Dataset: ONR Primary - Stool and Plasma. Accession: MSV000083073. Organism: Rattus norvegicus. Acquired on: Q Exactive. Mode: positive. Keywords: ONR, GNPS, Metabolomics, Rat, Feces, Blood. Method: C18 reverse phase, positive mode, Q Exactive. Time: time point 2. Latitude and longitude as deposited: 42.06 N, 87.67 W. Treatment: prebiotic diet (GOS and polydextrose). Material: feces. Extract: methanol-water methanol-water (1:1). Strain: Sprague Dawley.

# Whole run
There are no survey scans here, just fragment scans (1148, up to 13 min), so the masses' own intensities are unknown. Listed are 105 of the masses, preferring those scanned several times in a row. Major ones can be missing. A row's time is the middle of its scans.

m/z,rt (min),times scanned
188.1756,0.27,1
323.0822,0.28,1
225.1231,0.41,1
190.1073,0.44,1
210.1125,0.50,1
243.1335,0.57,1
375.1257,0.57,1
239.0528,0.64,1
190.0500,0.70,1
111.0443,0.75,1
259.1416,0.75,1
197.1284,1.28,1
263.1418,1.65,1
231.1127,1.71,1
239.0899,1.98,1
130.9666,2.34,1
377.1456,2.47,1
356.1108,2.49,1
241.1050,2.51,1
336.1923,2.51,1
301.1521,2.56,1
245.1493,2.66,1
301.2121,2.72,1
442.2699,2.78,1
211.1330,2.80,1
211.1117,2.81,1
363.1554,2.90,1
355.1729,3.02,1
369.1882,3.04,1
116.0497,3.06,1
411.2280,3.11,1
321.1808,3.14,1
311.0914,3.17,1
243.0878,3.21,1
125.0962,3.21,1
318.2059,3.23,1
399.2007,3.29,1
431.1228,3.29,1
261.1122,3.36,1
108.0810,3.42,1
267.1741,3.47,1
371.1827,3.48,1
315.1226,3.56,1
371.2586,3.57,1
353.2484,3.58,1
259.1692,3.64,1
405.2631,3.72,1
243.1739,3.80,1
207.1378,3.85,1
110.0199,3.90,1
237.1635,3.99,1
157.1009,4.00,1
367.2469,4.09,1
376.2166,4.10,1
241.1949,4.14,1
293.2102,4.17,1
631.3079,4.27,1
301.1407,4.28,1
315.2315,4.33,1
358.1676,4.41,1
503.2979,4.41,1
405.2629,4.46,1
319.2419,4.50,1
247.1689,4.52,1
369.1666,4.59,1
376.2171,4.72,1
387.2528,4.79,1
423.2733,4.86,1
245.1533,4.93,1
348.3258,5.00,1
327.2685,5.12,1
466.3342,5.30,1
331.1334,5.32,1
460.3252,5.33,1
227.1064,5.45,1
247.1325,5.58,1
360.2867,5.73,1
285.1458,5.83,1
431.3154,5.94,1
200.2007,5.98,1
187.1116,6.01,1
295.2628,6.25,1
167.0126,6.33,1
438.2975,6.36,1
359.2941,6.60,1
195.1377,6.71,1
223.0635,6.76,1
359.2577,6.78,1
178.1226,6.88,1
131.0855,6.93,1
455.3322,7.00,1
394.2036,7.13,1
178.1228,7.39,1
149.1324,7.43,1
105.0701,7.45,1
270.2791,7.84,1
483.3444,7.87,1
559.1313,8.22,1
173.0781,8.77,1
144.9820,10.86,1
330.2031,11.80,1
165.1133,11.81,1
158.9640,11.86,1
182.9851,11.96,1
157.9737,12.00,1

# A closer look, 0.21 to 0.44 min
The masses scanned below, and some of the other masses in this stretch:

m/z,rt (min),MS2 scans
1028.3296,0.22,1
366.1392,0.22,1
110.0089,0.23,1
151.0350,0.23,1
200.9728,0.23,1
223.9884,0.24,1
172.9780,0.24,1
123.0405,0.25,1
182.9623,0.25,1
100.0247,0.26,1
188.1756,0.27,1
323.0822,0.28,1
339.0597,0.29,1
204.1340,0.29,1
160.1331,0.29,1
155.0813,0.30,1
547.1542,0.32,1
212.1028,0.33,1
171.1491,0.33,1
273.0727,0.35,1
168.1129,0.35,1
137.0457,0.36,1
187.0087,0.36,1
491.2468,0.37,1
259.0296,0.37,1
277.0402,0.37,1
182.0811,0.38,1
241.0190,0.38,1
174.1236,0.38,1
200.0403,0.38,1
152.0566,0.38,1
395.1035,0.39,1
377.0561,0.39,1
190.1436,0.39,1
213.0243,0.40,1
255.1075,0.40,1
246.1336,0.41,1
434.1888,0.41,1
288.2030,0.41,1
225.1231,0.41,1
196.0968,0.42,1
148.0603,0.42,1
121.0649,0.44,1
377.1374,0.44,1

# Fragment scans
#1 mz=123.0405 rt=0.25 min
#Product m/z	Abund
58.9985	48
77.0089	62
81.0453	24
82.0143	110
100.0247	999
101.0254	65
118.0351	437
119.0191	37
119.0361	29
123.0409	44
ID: Reads as magnesium adduct ion (MgC4H7N2O+). Estimated probability 0.89.

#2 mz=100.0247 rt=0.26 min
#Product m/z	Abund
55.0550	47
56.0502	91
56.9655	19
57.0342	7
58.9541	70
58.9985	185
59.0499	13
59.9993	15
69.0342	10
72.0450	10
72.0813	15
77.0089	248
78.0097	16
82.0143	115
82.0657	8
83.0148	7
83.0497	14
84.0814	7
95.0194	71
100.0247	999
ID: Reads as magnesium adduct ion (MgC2H6NO2+). Estimated probability 0.58.

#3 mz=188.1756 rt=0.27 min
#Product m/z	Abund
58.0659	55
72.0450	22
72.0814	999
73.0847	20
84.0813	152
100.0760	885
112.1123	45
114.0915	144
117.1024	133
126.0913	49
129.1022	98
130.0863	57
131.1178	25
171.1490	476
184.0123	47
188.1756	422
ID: N1-Acetylspermidine, C9H21N3O, [M+H]+, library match (level 2). SMILES CC(=O)NCCCNCCCCN.
Fragment ions:
  188.1756 = precursor
  171.1490 = C9H19N2O+ (loss of NH3)
  131.1178 = C6H15N2O+ from *CNCCCNC(C)=O
  129.1022 = C6H13N2O+ from *CNCCCNC(C)=O
  117.1024 = C5H13N2O+ from *NCCCNC(C)=O
  114.0915 = C6H12NO+ (loss of C3H10N2)
  112.1123 = C7H14N+ (loss of C2H8N2O)
  100.0760 = C5H10NO+ from *CCCNC(C)=O
  84.0813 = C5H10N+
  72.0814 = C4H10N+ from *CCCCN
  72.0450 = C3H6NO+
  58.0659 = C3H8N+

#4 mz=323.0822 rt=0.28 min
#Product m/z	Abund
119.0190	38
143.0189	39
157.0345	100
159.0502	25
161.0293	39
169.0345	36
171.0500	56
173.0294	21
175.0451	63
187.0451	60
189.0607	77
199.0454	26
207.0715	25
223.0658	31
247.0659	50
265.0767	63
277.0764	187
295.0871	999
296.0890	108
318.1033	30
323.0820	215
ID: Neutral losses: CO to 295.0871, CH2O2 to 277.0764.

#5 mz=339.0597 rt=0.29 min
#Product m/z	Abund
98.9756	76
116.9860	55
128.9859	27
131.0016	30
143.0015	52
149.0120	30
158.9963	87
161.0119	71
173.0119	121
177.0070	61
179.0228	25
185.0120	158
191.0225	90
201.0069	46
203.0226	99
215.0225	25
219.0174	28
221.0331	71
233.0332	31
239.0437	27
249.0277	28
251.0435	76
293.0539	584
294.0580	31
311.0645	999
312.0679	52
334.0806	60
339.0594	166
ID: Reads as metal adduct ion. Estimated probability 0.72.

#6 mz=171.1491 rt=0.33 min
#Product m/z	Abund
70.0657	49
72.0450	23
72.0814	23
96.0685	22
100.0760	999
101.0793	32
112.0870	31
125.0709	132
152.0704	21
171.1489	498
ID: Appears at about the same time as scan 3, and together they fit one molecule, C9H21N3O, as [M+H]+ there and [M+H-NH3]+ here. So this ion is probably C9H19N2O+.
Fragment ions:
  171.1489 = precursor
  100.0760 = C5H10NO+ (loss of C4H9N)
  70.0657 = C4H8N+
Structure candidates for C9H18N2O [M+H]+, most likely first:
  N-(3-pyrrolidin-1-ylpropyl)acetamide, CC(=O)NCCCN1CCCC1 (in silico) (11%)
  not listed (89%)

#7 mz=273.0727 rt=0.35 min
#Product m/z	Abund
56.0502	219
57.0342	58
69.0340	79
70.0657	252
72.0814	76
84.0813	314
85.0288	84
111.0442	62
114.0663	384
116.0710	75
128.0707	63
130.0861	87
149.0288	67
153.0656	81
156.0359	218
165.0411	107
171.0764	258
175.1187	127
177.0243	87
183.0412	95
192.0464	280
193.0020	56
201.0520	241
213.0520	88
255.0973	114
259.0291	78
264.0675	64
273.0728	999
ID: Neutral losses: C2H4O2 to 213.0520. Small ions: 171.0764 C7H11N2O3+, 165.0411 C6H5N4O2+, 153.0656 C7H9N2O2+, 130.0861 C6H12NO2+, 128.0707 C6H10NO2+, 116.0710 C5H10NO2+, 114.0663 C4H8N3O+, 111.0442 C6H7O2+, 85.0288 C4H5O2+, 84.0813 C5H10N+, 72.0814 C4H10N+, 70.0657 C4H8N+, 69.0340 C4H5O+. Often a marker: 84.0813 (lysine or pipecolate immonium), 70.0657 (proline immonium); isomers are possible.

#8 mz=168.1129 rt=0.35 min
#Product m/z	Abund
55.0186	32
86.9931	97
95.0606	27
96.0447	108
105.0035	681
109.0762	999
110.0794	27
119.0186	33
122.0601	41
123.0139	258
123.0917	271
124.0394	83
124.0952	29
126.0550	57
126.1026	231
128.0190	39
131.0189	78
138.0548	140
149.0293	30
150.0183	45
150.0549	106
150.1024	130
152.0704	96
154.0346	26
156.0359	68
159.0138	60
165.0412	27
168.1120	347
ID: Ion C8H14N3O+, likely [M+H]+ of C8H13N3O; structure open. Estimated probability 0.89.
Fragment ions:
  168.1120 = precursor
  150.1024 = C8H12N3+ (loss of H2O)
  126.1026 = C6H12N3+ (loss of C2H2O)
  123.0917 = C7H11N2+ (loss of CH3NO)
  122.0601 = C7H8NO+ (loss of CH6N2)
  109.0762 = C6H9N2+ (loss of C2H5NO)
  96.0447 = C5H6NO+ (loss of C3H8N2)
Structure candidates for C8H13N3O [M+H]+, most likely first:
  CC(=O)N(C)CCc1c[nH]cn1 (in silico) (22%)
  not listed (78%)

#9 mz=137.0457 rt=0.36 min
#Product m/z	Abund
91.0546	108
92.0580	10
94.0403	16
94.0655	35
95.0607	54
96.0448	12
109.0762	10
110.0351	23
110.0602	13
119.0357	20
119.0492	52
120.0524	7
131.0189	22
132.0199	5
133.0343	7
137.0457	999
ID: The ion is C5H5N4O+.

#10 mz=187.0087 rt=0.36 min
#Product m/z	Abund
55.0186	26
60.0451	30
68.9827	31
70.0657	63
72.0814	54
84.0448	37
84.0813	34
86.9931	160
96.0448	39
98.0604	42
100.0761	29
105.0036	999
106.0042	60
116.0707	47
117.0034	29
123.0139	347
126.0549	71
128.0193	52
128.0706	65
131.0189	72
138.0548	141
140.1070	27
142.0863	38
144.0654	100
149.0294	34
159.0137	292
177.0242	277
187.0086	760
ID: Neutral losses: CO to 159.0137.

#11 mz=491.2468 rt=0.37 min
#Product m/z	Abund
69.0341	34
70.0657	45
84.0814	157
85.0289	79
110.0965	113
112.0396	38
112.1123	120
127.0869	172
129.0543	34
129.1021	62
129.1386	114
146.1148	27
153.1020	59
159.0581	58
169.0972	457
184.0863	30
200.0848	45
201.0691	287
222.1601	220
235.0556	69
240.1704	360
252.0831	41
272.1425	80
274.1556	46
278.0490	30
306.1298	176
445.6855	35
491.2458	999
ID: Small ions: 169.0972 C8H13N2O2+, 153.1020 C8H13N2O+, 129.1386 C7H17N2+, 129.1021 C6H13N2O+, 127.0869 C6H11N2O+, 112.1123 C7H14N+, 112.0396 C5H6NO2+, 110.0965 C7H12N+, 85.0289 C4H5O2+, 84.0814 C5H10N+, 70.0657 C4H8N+, 69.0341 C4H5O+. Often a marker: 84.0814 (lysine or pipecolate immonium); isomers are possible.

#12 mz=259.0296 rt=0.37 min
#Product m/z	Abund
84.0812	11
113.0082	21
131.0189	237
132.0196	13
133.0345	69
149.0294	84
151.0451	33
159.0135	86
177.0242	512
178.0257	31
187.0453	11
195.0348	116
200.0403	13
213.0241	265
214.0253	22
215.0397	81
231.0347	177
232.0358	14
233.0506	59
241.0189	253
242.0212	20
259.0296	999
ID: Neutral losses: H2O to 241.0189, CO to 231.0347, CO2 to 215.0397, CH2O2 to 213.0241. Formula candidates: C10H12ClN2O2S+ 0.82; C9H12N2O3PS+ 0.18. Top candidate: [M+H]+ of C10H11ClN2O2S. If C10H12ClN2O2S+: fragments: 241.0189 C10H10ClN2OS+, 231.0347 C9H12ClN2OS+, 215.0397 C9H12ClN2S+, 213.0241 C9H10ClN2S+, 177.0242 C6H10ClN2S+.

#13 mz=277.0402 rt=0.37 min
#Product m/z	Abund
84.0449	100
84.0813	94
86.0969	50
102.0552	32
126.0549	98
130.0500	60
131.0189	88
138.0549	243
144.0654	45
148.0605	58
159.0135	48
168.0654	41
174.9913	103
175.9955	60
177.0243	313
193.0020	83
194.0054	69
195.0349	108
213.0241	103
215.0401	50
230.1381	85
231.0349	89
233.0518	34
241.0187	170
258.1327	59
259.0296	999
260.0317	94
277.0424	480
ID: Neutral losses: H2O to 259.0296, 2 H2O to 241.0187, CH2O2 + H2O to 213.0241. Small ions: 84.0449 C4H6NO+. Formula candidates: C10H14ClN2O3S+ 0.17; C9H14N2O4PS+ 0.15.

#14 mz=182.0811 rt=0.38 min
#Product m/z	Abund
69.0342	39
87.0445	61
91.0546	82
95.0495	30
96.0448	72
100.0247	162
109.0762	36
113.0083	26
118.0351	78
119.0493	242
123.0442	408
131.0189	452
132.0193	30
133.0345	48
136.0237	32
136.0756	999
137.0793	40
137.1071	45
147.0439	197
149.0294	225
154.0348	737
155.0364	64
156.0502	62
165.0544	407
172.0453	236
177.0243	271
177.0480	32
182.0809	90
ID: Likely Tyrosine, NC(Cc1ccc(O)cc1)C(=O)O (C9H11NO3, [M+H]+). Estimated probability 0.81. Class: Carboxylic acids and derivatives.
Fragment ions:
  182.0809 = precursor
  165.0544 = C9H9O3+ (loss of NH3)
  147.0439 = C9H7O2+ (loss of H2O + NH3)
  136.0756 = C8H10NO+ tyrosine immonium
  123.0442 = C7H7O2+ (loss of C2H5NO)
  119.0493 = C8H7O+ (loss of CH5NO2)
  96.0448 = C5H6NO+ (loss of C4H6O2)
  91.0546 = C7H7+ benzyl/tropylium
  87.0445 = C4H7O2+ (loss of C5H5NO)
Structure candidates for C9H11NO3 [M+H]+, most likely first:
  Tyrosine, NC(Cc1ccc(O)cc1)C(=O)O (81%)
  not listed (19%)

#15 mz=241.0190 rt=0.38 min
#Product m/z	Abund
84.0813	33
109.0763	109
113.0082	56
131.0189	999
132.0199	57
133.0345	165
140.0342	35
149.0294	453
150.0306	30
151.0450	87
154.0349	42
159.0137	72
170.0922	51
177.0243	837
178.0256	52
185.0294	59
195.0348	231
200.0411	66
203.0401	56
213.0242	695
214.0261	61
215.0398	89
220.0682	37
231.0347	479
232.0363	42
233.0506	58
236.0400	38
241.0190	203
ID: Neutral losses: CO to 213.0242.

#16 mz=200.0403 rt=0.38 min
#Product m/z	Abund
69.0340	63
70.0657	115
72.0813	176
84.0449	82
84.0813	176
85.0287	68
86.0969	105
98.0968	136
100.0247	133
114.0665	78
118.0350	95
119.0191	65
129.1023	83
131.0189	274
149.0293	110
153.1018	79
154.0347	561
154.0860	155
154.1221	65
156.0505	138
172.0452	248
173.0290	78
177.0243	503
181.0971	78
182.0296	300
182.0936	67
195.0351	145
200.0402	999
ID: Neutral losses: H2O to 182.0296, CO to 172.0452, CO2 to 156.0505, CH2O2 to 154.0347.

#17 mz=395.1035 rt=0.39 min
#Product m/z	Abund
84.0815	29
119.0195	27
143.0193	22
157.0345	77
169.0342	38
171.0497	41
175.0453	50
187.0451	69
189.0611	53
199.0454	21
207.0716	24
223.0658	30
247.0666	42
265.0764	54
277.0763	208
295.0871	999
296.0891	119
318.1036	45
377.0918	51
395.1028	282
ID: Formula candidates: C19H18F3N2O2S+ 0.63. Top candidate: [M+H]+ of C19H17F3N2O2S. If C19H18F3N2O2S+: fragment formulas: 377.0918 C19H16F3N2OS+, 295.0871 C17H12FN2O2+, 277.0763 C17H10FN2O+, 265.0764 C16H10FN2O+, 247.0666 C16H8FN2+.

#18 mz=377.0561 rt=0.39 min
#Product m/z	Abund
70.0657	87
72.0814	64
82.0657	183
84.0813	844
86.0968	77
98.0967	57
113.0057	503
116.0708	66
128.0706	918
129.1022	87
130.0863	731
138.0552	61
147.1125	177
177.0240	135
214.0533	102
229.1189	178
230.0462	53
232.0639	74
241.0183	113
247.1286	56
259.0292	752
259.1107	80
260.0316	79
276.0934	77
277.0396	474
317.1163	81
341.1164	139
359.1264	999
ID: Small ions: 147.1125 C6H15N2O2+, 138.0552 C7H8NO2+, 130.0863 C6H12NO2+, 129.1022 C6H13N2O+, 128.0706 C6H10NO2+, 116.0708 C5H10NO2+, 98.0967 C6H12N+, 86.0968 C5H12N+, 84.0813 C5H10N+, 82.0657 C5H8N+, 72.0814 C4H10N+, 70.0657 C4H8N+. Often a marker: 84.0813 (lysine or pipecolate immonium); isomers are possible.

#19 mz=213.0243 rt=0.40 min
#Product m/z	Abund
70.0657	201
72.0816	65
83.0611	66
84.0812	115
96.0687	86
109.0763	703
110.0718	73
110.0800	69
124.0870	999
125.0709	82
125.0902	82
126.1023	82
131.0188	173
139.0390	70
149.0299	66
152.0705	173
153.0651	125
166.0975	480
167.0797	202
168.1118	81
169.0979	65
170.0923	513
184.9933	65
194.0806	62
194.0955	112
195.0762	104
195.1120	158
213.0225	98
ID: No confident match or formula.

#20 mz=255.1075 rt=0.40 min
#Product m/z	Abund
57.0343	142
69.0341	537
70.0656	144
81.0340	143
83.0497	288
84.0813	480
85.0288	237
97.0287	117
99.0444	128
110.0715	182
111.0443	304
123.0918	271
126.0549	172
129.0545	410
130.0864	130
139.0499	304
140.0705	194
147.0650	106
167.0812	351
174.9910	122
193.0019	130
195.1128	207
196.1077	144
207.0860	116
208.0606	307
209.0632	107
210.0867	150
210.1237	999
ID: Neutral losses: CH3NO to 210.0867. Small ions: 140.0705 C7H10NO2+, 139.0499 C6H7N2O2+, 130.0864 C6H12NO2+, 126.0549 C6H8NO2+, 123.0918 C7H11N2+, 110.0715 C5H8N3+, 84.0813 C5H10N+, 83.0497 C5H7O+, 70.0656 C4H8N+, 69.0341 C4H5O+. Often a marker: 110.0715 (histidine immonium), 84.0813 (lysine or pipecolate immonium); isomers are possible.

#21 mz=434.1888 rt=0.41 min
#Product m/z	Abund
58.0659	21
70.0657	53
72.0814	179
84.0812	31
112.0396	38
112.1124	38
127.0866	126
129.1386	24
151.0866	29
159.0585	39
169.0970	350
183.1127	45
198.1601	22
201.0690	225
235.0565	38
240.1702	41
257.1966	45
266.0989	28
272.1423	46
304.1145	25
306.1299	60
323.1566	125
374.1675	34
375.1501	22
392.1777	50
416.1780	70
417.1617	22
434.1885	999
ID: Ion C17H32N5O4S2+, likely [M+H]+ of C17H31N5O4S2; structure open. Estimated probability 0.87. Class: Carboxylic acids and derivatives.
Fragment ions:
  434.1885 = precursor
  417.1617 = C17H29N4O4S2+ (loss of NH3)
  416.1780 = C17H30N5O3S2+ (loss of H2O)
  392.1777 = C15H30N5O3S2+ (loss of C2H2O)
  374.1675 = C15H28N5O2S2+ (loss of C2H4O2)
  323.1566 = C12H27N4O2S2+
  306.1299 = C12H24N3O2S2+
  304.1145 = C12H22N3O2S2+
  272.1423 = C12H22N3O2S+
  266.0989 = C9H20N3O2S2+
  257.1966 = C12H25N4O2+
  240.1702 = C12H22N3O2+
  235.0565 = C8H15N2O2S2+
  198.1601 = C10H20N3O+
  183.1127 = C9H15N2O2+
  169.0970 = C8H13N2O2+
  159.0585 = C6H11N2OS+
  151.0866 = C8H11N2O+
  129.1386 = C7H17N2+
  127.0866 = C6H11N2O+
  112.1124 = C7H14N+
  112.0396 = C5H6NO2+
  84.0812 = C5H10N+
  72.0814 = C4H10N+
  70.0657 = C4H8N+
  58.0659 = C3H8N+

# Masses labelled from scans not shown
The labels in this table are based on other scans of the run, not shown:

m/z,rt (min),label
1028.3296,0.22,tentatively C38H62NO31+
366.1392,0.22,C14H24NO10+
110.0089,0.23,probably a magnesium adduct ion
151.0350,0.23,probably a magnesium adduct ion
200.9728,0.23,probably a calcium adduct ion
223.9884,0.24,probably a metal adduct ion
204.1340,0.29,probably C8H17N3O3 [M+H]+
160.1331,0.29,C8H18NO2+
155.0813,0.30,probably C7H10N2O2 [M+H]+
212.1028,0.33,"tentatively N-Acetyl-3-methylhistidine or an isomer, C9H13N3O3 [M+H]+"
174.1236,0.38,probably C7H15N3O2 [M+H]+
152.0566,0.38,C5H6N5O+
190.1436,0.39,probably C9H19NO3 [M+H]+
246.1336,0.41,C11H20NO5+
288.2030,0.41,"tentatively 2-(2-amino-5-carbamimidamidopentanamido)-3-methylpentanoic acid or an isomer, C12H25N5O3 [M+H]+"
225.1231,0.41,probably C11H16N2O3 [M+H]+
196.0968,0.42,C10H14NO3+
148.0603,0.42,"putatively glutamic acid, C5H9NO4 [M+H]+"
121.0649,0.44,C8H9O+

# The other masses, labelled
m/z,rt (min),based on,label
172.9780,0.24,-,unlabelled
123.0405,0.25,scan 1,probably a magnesium adduct ion
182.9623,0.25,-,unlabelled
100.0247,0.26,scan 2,probably a magnesium adduct ion
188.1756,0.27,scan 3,"putatively N1-Acetylspermidine, C9H21N3O [M+H]+"
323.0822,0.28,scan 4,unlabelled
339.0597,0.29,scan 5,probably a metal adduct ion
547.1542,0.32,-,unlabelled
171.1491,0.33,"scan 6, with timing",probably [M+H-NH3]+ of the molecule that gives 188.1756 (putatively N1-Acetylspermidine)
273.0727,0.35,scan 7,unlabelled
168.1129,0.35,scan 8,probably C8H13N3O [M+H]+
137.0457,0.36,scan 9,probably C5H5N4O+
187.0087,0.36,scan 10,unlabelled
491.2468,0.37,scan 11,unlabelled
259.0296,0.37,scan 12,unlabelled
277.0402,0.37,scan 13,unlabelled
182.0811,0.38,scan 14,"likely Tyrosine, C9H11NO3 [M+H]+"
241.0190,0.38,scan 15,unlabelled
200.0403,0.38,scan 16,unlabelled
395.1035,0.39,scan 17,unlabelled
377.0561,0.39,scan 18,unlabelled
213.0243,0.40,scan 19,unlabelled
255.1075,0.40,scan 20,unlabelled
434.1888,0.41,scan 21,probably C17H31N5O4S2 [M+H]+
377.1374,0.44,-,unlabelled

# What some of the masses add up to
- At 0.27 min, 2 masses probably come from one molecule, putatively N1-Acetylspermidine (C9H21N3O): 188.1756 [M+H]+ and 171.1491 [M+H-NH3]+.